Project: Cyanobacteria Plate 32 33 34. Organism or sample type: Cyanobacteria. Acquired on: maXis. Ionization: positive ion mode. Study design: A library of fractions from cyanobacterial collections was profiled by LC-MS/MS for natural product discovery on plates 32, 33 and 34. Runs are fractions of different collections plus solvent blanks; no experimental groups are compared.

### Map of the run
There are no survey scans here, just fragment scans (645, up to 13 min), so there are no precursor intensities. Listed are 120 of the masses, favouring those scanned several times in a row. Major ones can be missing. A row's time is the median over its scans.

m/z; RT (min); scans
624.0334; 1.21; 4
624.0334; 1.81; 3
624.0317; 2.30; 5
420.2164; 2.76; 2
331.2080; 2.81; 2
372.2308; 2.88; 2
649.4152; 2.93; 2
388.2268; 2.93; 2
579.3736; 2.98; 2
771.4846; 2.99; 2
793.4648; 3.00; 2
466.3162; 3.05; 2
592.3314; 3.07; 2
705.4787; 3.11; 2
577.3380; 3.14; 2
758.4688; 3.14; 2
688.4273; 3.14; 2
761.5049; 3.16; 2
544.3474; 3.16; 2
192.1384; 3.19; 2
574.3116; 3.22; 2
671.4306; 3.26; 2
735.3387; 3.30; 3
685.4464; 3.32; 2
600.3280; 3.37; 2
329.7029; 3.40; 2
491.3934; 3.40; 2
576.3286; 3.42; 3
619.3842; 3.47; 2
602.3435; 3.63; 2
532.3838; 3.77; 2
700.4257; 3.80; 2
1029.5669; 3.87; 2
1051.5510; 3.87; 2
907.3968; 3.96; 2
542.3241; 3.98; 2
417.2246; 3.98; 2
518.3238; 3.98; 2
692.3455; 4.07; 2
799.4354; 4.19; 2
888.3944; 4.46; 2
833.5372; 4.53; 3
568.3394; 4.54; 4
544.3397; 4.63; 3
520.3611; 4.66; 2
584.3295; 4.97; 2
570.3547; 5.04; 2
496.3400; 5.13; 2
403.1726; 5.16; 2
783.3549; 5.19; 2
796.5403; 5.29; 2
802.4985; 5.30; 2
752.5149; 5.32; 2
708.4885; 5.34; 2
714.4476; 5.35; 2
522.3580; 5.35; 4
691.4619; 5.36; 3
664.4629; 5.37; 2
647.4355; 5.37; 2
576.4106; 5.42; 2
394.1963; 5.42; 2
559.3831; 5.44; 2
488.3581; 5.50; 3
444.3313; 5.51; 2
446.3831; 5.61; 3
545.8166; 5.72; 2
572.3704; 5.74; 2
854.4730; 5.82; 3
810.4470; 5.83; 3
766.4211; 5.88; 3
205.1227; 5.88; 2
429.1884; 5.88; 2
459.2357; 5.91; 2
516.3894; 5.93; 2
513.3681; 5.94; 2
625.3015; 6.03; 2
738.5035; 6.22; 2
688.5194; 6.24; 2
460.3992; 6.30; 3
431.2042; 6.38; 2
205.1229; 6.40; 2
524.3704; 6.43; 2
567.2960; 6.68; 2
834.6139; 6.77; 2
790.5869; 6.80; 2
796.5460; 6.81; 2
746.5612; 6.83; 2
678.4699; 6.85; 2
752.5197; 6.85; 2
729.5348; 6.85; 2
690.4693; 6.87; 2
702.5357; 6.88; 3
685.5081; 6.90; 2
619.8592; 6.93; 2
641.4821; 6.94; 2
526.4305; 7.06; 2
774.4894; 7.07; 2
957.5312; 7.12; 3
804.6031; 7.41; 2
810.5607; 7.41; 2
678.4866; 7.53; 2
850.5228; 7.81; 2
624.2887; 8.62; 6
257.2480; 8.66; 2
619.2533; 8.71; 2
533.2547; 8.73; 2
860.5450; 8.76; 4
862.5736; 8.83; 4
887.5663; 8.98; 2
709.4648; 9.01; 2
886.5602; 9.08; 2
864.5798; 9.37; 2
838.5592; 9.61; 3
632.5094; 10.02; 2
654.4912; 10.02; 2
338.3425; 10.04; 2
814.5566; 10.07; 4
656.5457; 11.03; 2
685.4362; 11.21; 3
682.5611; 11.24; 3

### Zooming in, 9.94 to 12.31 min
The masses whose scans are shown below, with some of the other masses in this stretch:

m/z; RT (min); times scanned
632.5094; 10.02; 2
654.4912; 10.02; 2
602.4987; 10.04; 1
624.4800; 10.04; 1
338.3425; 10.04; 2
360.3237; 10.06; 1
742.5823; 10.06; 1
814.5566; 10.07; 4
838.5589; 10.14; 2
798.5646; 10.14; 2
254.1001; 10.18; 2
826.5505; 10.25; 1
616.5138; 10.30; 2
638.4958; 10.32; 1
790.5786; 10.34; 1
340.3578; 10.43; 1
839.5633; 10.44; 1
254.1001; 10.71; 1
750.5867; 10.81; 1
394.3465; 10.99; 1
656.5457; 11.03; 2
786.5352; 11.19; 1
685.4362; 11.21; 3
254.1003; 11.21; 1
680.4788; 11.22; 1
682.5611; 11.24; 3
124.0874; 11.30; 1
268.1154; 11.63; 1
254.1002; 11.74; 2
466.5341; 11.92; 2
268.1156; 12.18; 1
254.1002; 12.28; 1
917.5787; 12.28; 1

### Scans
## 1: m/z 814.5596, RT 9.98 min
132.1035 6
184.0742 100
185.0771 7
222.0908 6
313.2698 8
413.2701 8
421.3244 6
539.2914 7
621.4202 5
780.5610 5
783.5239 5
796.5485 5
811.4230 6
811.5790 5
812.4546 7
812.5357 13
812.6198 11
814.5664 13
Likely the lipid PC 36:4;O2 (C44H80NO10P, [M+H]+). (p = 0.75).
Fragment ions:
  184.0742 = C5H15NO4P+
  783.5239 = C43H76O10P+ (loss of CH5N)
  796.5485 = C44H79NO9P+ (loss of H2O)
  814.5664 = C44H81NO10P+ precursor

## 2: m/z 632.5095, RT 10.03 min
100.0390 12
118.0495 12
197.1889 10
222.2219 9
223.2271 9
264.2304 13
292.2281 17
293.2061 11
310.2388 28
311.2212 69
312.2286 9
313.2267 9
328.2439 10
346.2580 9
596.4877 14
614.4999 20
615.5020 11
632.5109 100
Ion C35H70NO8+, likely [M+H]+ of C35H69NO8; structure open. (p = 0.89).
Fragment ions:
  100.0390 = C4H6NO2+
  118.0495 = C4H8NO3+
  222.2219 = C15H28N+
  292.2281 = C18H30NO2+
  310.2388 = C18H32NO3+
  311.2212 = C18H31O4+
  346.2580 = C18H36NO5+
  596.4877 = C35H66NO6+ (loss of 2 H2O)
  614.4999 = C35H68NO7+ (loss of H2O)
  632.5109 = C35H70NO8+ precursor

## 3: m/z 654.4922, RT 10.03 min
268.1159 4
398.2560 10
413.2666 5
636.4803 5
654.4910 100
Comes out with scan 2, and together they fit one molecule, C35H69NO8, as [M+H]+ there and [M+Na]+ here. The ion is then C35H69NNaO8+.

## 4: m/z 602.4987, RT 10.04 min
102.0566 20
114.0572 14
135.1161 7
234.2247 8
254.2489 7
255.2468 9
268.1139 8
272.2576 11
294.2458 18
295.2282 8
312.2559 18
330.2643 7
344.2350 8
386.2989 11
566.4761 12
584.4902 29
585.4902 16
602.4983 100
Ion formula probably C34H68NO7+.

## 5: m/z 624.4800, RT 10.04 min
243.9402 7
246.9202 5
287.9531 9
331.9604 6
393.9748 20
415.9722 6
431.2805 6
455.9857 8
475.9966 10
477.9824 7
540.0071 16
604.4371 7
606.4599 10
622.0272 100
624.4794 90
Ion formula probably C34H67NNaO7+. Another ion of the same compound would help confirm this. Some main peaks are unassigned, so the spectrum may be mixed.

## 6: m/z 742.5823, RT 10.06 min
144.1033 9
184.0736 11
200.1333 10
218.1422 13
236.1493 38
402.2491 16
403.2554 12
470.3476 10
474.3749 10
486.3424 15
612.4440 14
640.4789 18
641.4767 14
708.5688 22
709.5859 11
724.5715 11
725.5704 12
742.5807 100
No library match. No formula scored well. Neutral losses: H2O to 724.5715. Fragments with one fitting formula: 144.1033 C7H14NO2+.

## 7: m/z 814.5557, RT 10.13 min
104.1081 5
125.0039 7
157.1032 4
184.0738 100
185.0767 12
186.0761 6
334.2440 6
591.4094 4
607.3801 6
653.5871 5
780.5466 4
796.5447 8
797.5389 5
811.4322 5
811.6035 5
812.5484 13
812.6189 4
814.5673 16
Likely the lipid PC 36:4;O2 (C44H80NO10P, [M+H]+). (p = 0.75).
Fragment ions:
  104.1081 = C5H14NO+
  184.0738 = C5H15NO4P+
  797.5389 = C44H78O10P+ (loss of NH3)
  814.5673 = C44H81NO10P+ precursor

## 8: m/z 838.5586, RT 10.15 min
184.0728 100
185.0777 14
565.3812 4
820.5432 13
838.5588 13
Ion C46H81NO10P+, likely [M+H]+ of C46H80NO10P; structure open. (p = 0.87). Likely class: Glycerophospholipids.
Fragment ions:
  184.0728 = C5H15NO4P+
  838.5588 = C46H81NO10P+ precursor

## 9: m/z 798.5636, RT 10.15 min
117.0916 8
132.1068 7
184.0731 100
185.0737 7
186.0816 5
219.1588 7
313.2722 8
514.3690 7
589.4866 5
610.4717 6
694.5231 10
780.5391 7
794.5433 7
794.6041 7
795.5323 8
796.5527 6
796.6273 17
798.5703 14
Ion C44H81NO9P+, likely [M+H]+ of C44H80NO9P; structure open. (p = 0.91). Likely class: Glycerophospholipids.
Fragment ions:
  117.0916 = C6H13O2+
  184.0731 = C5H15NO4P+
  219.1588 = C11H23O4+
  514.3690 = C28H53NO5P+
  589.4866 = C37H65O5+
  798.5703 = C44H81NO9P+ precursor

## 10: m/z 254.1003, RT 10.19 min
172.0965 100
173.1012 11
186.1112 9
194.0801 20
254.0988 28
Ion C10H17NNaO5+, likely [M+Na]+ of C10H17NO5; structure open. (p = 0.91). Likely class: Carboxylic acids and derivatives.
Chance of each structure for C10H17NO5 [M+Na]+:
  0.42 2-[acetyl(2-acetyloxyethyl)amino]ethyl acetate, CC(=O)OCCN(CCOC(C)=O)C(C)=O
  0.04 (2-acetamido-3-acetyloxybutyl) acetate, CC(=O)NC(COC(C)=O)C(C)OC(C)=O
  0.03 CC(=O)OCC(COC(C)=O)N(C)C(C)=O (in silico)
  0.51 something else
Fragment ions:
  172.0965 = C8H14NO3+ (loss of C2H3NaO2)
  194.0801 = C8H13NNaO3+ (loss of C2H4O2)
  254.0988 = C10H17NNaO5+ precursor

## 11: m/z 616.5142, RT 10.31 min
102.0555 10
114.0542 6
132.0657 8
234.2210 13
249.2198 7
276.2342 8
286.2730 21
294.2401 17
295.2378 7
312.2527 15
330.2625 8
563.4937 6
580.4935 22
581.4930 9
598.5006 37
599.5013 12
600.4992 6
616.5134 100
Ion C35H70NO7+, likely [M+H]+ of C35H69NO7; structure open.

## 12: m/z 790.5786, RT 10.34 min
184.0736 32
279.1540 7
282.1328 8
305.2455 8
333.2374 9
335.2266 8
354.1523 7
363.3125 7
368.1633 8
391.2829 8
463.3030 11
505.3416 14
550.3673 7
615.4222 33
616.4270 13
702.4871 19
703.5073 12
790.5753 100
Lipid: PC O-38:7 (C46H80NO7P, [M+H]+).
Fragment ions:
  184.0736 = C5H15NO4P+
  335.2266 = C23H29NO+•
  391.2829 = C24H39O4+
  550.3673 = C31H53NO5P+
  615.4222 = C37H60O5P+
  702.4871 = C41H69NO6P+ (loss of C5H12O)
  703.5073 = C42H72O6P+ (loss of C4H9NO)
  790.5753 = C46H81NO7P+ precursor

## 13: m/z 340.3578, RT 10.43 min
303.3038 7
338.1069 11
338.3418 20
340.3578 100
Composition C22H46NO+; not identified further.

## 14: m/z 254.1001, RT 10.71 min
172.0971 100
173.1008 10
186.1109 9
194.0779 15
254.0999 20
Ion C10H17NNaO5+, likely [M+Na]+ of C10H17NO5; structure open. (p = 0.91). Likely class: Carboxylic acids and derivatives.
Chance of each structure for C10H17NO5 [M+Na]+:
  0.42 2-[acetyl(2-acetyloxyethyl)amino]ethyl acetate, CC(=O)OCCN(CCOC(C)=O)C(C)=O
  0.04 (2-acetamido-3-acetyloxybutyl) acetate, CC(=O)NC(COC(C)=O)C(C)OC(C)=O
  0.03 CC(=O)OCC(COC(C)=O)N(C)C(C)=O (in silico)
  0.51 something else
Fragment ions:
  172.0971 = C8H14NO3+ (loss of C2H3NaO2)
  254.0999 = C10H17NNaO5+ precursor

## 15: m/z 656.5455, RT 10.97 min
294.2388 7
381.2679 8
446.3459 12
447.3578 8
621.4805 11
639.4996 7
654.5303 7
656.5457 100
Ion formula probably C38H74NO7+.

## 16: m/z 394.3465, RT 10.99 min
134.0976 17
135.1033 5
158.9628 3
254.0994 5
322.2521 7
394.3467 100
[M+H]+ of C28H43N, probably DODPA, CC(C)(C)CC(C)(C)c1ccc(Nc2ccc(C(C)(C)CC(C)(C)C)cc2)cc1. (p = 0.83).
Chance of each structure for C28H43N [M+H]+:
  0.83 DODPA, CC(C)(C)CC(C)(C)c1ccc(Nc2ccc(C(C)(C)CC(C)(C)C)cc2)cc1
  0.17 something else
Fragment ions:
  134.0976 = C9H12N+
  322.2521 = C23H32N+ (*C(C)(C)c1ccc(Nc2ccc(C(C)(C)CC(C)(C)C)cc2)cc1)
  394.3467 = C28H44N+ precursor

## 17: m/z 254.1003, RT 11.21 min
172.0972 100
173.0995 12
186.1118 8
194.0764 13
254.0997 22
Ion C10H17NNaO5+, likely [M+Na]+ of C10H17NO5; structure open. (p = 0.91). Likely class: Carboxylic acids and derivatives.
Chance of each structure for C10H17NO5 [M+Na]+:
  0.42 2-[acetyl(2-acetyloxyethyl)amino]ethyl acetate, CC(=O)OCCN(CCOC(C)=O)C(C)=O
  0.04 (2-acetamido-3-acetyloxybutyl) acetate, CC(=O)NC(COC(C)=O)C(C)OC(C)=O
  0.03 CC(=O)OCC(COC(C)=O)N(C)C(C)=O (in silico)
  0.51 something else
Fragment ions:
  172.0972 = C8H14NO3+ (loss of C2H3NaO2)
  254.0997 = C10H17NNaO5+ precursor

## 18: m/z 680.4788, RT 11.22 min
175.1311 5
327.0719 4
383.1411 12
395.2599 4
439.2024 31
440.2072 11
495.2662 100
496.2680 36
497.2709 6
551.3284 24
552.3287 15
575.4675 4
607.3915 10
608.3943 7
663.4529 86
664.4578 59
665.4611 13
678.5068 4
[M+NH4]+ of C42H63O4P, probably Tris(2,4-di-tert-butylphenyl)phosphate, CC(C)(C)c1ccc(OP(=O)(Oc2ccc(C(C)(C)C)cc2C(C)(C)C)Oc2ccc(C(C)(C)C)cc2C(C)(C)C)c(C(C)(C)C)c1. (p = 0.83). Likely class: Organic phosphoric acids and derivatives.
Chance of each structure for C42H63O4P [M+NH4]+:
  0.83 Tris(2,4-di-tert-butylphenyl)phosphate, CC(C)(C)c1ccc(OP(=O)(Oc2ccc(C(C)(C)C)cc2C(C)(C)C)Oc2ccc(C(C)(C)C)cc2C(C)(C)C)c(C(C)(C)C)c1
  0.17 something else
Fragment ions:
  383.1411 = C22H24O4P+
  439.2024 = C26H32O4P+
  495.2662 = C30H40O4P+
  551.3284 = C34H48O4P+
  552.3287 = C33H47NO4P+
  607.3915 = C38H56O4P+ (loss of C4H11N)
  663.4529 = C42H64O4P+ (loss of NH3)

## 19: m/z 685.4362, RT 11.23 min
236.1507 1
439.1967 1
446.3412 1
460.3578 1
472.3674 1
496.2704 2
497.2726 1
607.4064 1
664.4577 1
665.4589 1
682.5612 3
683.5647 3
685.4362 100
Elutes with scan 18, and the two masses fit one molecule, C42H63O4P, as [M+NH4]+ there and [M+Na]+ here. That would make the ion C42H63NaO4P+.

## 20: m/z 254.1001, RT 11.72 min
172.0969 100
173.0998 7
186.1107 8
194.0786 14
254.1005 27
Ion C10H17NNaO5+, likely [M+Na]+ of C10H17NO5; structure open. (p = 0.91). Likely class: Carboxylic acids and derivatives.
Chance of each structure for C10H17NO5 [M+Na]+:
  0.42 2-[acetyl(2-acetyloxyethyl)amino]ethyl acetate, CC(=O)OCCN(CCOC(C)=O)C(C)=O
  0.04 (2-acetamido-3-acetyloxybutyl) acetate, CC(=O)NC(COC(C)=O)C(C)OC(C)=O
  0.03 CC(=O)OCC(COC(C)=O)N(C)C(C)=O (in silico)
  0.51 something else
Fragment ions:
  172.0969 = C8H14NO3+ (loss of C2H3NaO2)
  194.0786 = C8H13NNaO3+ (loss of C2H4O2)
  254.1005 = C10H17NNaO5+ precursor

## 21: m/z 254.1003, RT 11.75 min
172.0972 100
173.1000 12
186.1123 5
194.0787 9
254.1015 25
Ion C10H17NNaO5+, likely [M+Na]+ of C10H17NO5; structure open. (p = 0.91). Likely class: Carboxylic acids and derivatives.
Chance of each structure for C10H17NO5 [M+Na]+:
  0.42 2-[acetyl(2-acetyloxyethyl)amino]ethyl acetate, CC(=O)OCCN(CCOC(C)=O)C(C)=O
  0.04 (2-acetamido-3-acetyloxybutyl) acetate, CC(=O)NC(COC(C)=O)C(C)OC(C)=O
  0.03 CC(=O)OCC(COC(C)=O)N(C)C(C)=O (in silico)
  0.51 something else
Fragment ions:
  172.0972 = C8H14NO3+ (loss of C2H3NaO2)
  186.1123 = C9H16NO3+ (loss of CHNaO2)
  194.0787 = C8H13NNaO3+ (loss of C2H4O2)
  254.1015 = C10H17NNaO5+ precursor

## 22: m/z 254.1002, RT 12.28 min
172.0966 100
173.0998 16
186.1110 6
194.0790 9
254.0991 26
Ion C10H17NNaO5+, likely [M+Na]+ of C10H17NO5; structure open. (p = 0.91). Likely class: Carboxylic acids and derivatives.
Chance of each structure for C10H17NO5 [M+Na]+:
  0.42 2-[acetyl(2-acetyloxyethyl)amino]ethyl acetate, CC(=O)OCCN(CCOC(C)=O)C(C)=O
  0.04 (2-acetamido-3-acetyloxybutyl) acetate, CC(=O)NC(COC(C)=O)C(C)OC(C)=O
  0.03 CC(=O)OCC(COC(C)=O)N(C)C(C)=O (in silico)
  0.51 something else
Fragment ions:
  172.0966 = C8H14NO3+ (loss of C2H3NaO2)
  194.0790 = C8H13NNaO3+ (loss of C2H4O2)
  254.0991 = C10H17NNaO5+ precursor

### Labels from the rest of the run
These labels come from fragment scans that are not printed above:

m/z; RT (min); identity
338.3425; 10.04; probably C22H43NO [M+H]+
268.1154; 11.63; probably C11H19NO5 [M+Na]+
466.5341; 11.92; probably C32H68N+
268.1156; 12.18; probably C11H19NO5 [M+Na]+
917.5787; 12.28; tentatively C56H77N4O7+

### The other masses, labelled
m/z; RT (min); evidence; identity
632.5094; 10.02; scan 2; probably C35H69NO8 [M+H]+
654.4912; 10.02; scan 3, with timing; probably [M+Na]+ of the molecule that gives 632.5094 (C35H69NO8)
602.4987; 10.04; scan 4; tentatively C34H68NO7+
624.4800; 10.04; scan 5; tentatively C34H67NNaO7+ (the spectrum may be mixed)
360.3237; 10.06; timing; probably [M+Na]+ of the molecule that gives 338.3425 (C22H43NO)
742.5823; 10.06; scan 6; no label
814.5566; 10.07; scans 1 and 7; likely PC 36:4;O2, C44H80NO10P [M+H]+
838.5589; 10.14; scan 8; probably C46H80NO10P [M+H]+
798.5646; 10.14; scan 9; probably C44H80NO9P [M+H]+
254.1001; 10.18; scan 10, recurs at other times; probably C10H17NO5 [M+Na]+ (perhaps background, or a peak's tail)
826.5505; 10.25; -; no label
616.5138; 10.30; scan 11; probably C35H69NO7 [M+H]+
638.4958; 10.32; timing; probably [M+Na]+ of the molecule that gives 616.5138 (C35H69NO7)
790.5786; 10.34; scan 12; PC O-38:7, C46H80NO7P [M+H]+
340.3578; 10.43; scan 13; probably C22H46NO+
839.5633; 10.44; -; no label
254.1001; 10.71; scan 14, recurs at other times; probably C10H17NO5 [M+Na]+ (perhaps background, or a peak's tail)
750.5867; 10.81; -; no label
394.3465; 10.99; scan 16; likely DODPA, C28H43N [M+H]+, usually a lab contaminant
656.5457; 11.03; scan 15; tentatively C38H74NO7+
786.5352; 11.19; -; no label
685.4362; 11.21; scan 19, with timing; probably [M+Na]+ of the molecule that gives 680.4788 (likely Tris(2,4-di-tert-butylphenyl)phosphate), usually a lab contaminant
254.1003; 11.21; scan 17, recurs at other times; probably C10H17NO5 [M+Na]+ (perhaps background, or a peak's tail)
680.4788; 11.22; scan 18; likely Tris(2,4-di-tert-butylphenyl)phosphate, C42H63O4P [M+NH4]+, usually a lab contaminant
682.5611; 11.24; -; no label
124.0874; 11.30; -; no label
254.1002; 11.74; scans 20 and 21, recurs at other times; probably C10H17NO5 [M+Na]+ (perhaps background, or a peak's tail)
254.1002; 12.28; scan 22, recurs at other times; probably C10H17NO5 [M+Na]+ (perhaps background, or a peak's tail)

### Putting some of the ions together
- At 10.02 min, 2 masses probably come from one molecule, C35H69NO8: 632.5094 [M+H]+ and 654.4912 [M+Na]+.
- At 10.04 min, 2 masses probably come from one molecule, C22H43NO: 338.3425 [M+H]+ and 360.3237 [M+Na]+.
- At 10.30 min, 2 masses probably come from one molecule, C35H69NO7: 616.5138 [M+H]+ and 638.4958 [M+Na]+.
- At 11.22 min, 2 masses probably come from one molecule, likely Tris(2,4-di-tert-butylphenyl)phosphate (C42H63O4P), usually a lab contaminant: 680.4788 [M+NH4]+ and 685.4362 [M+Na]+.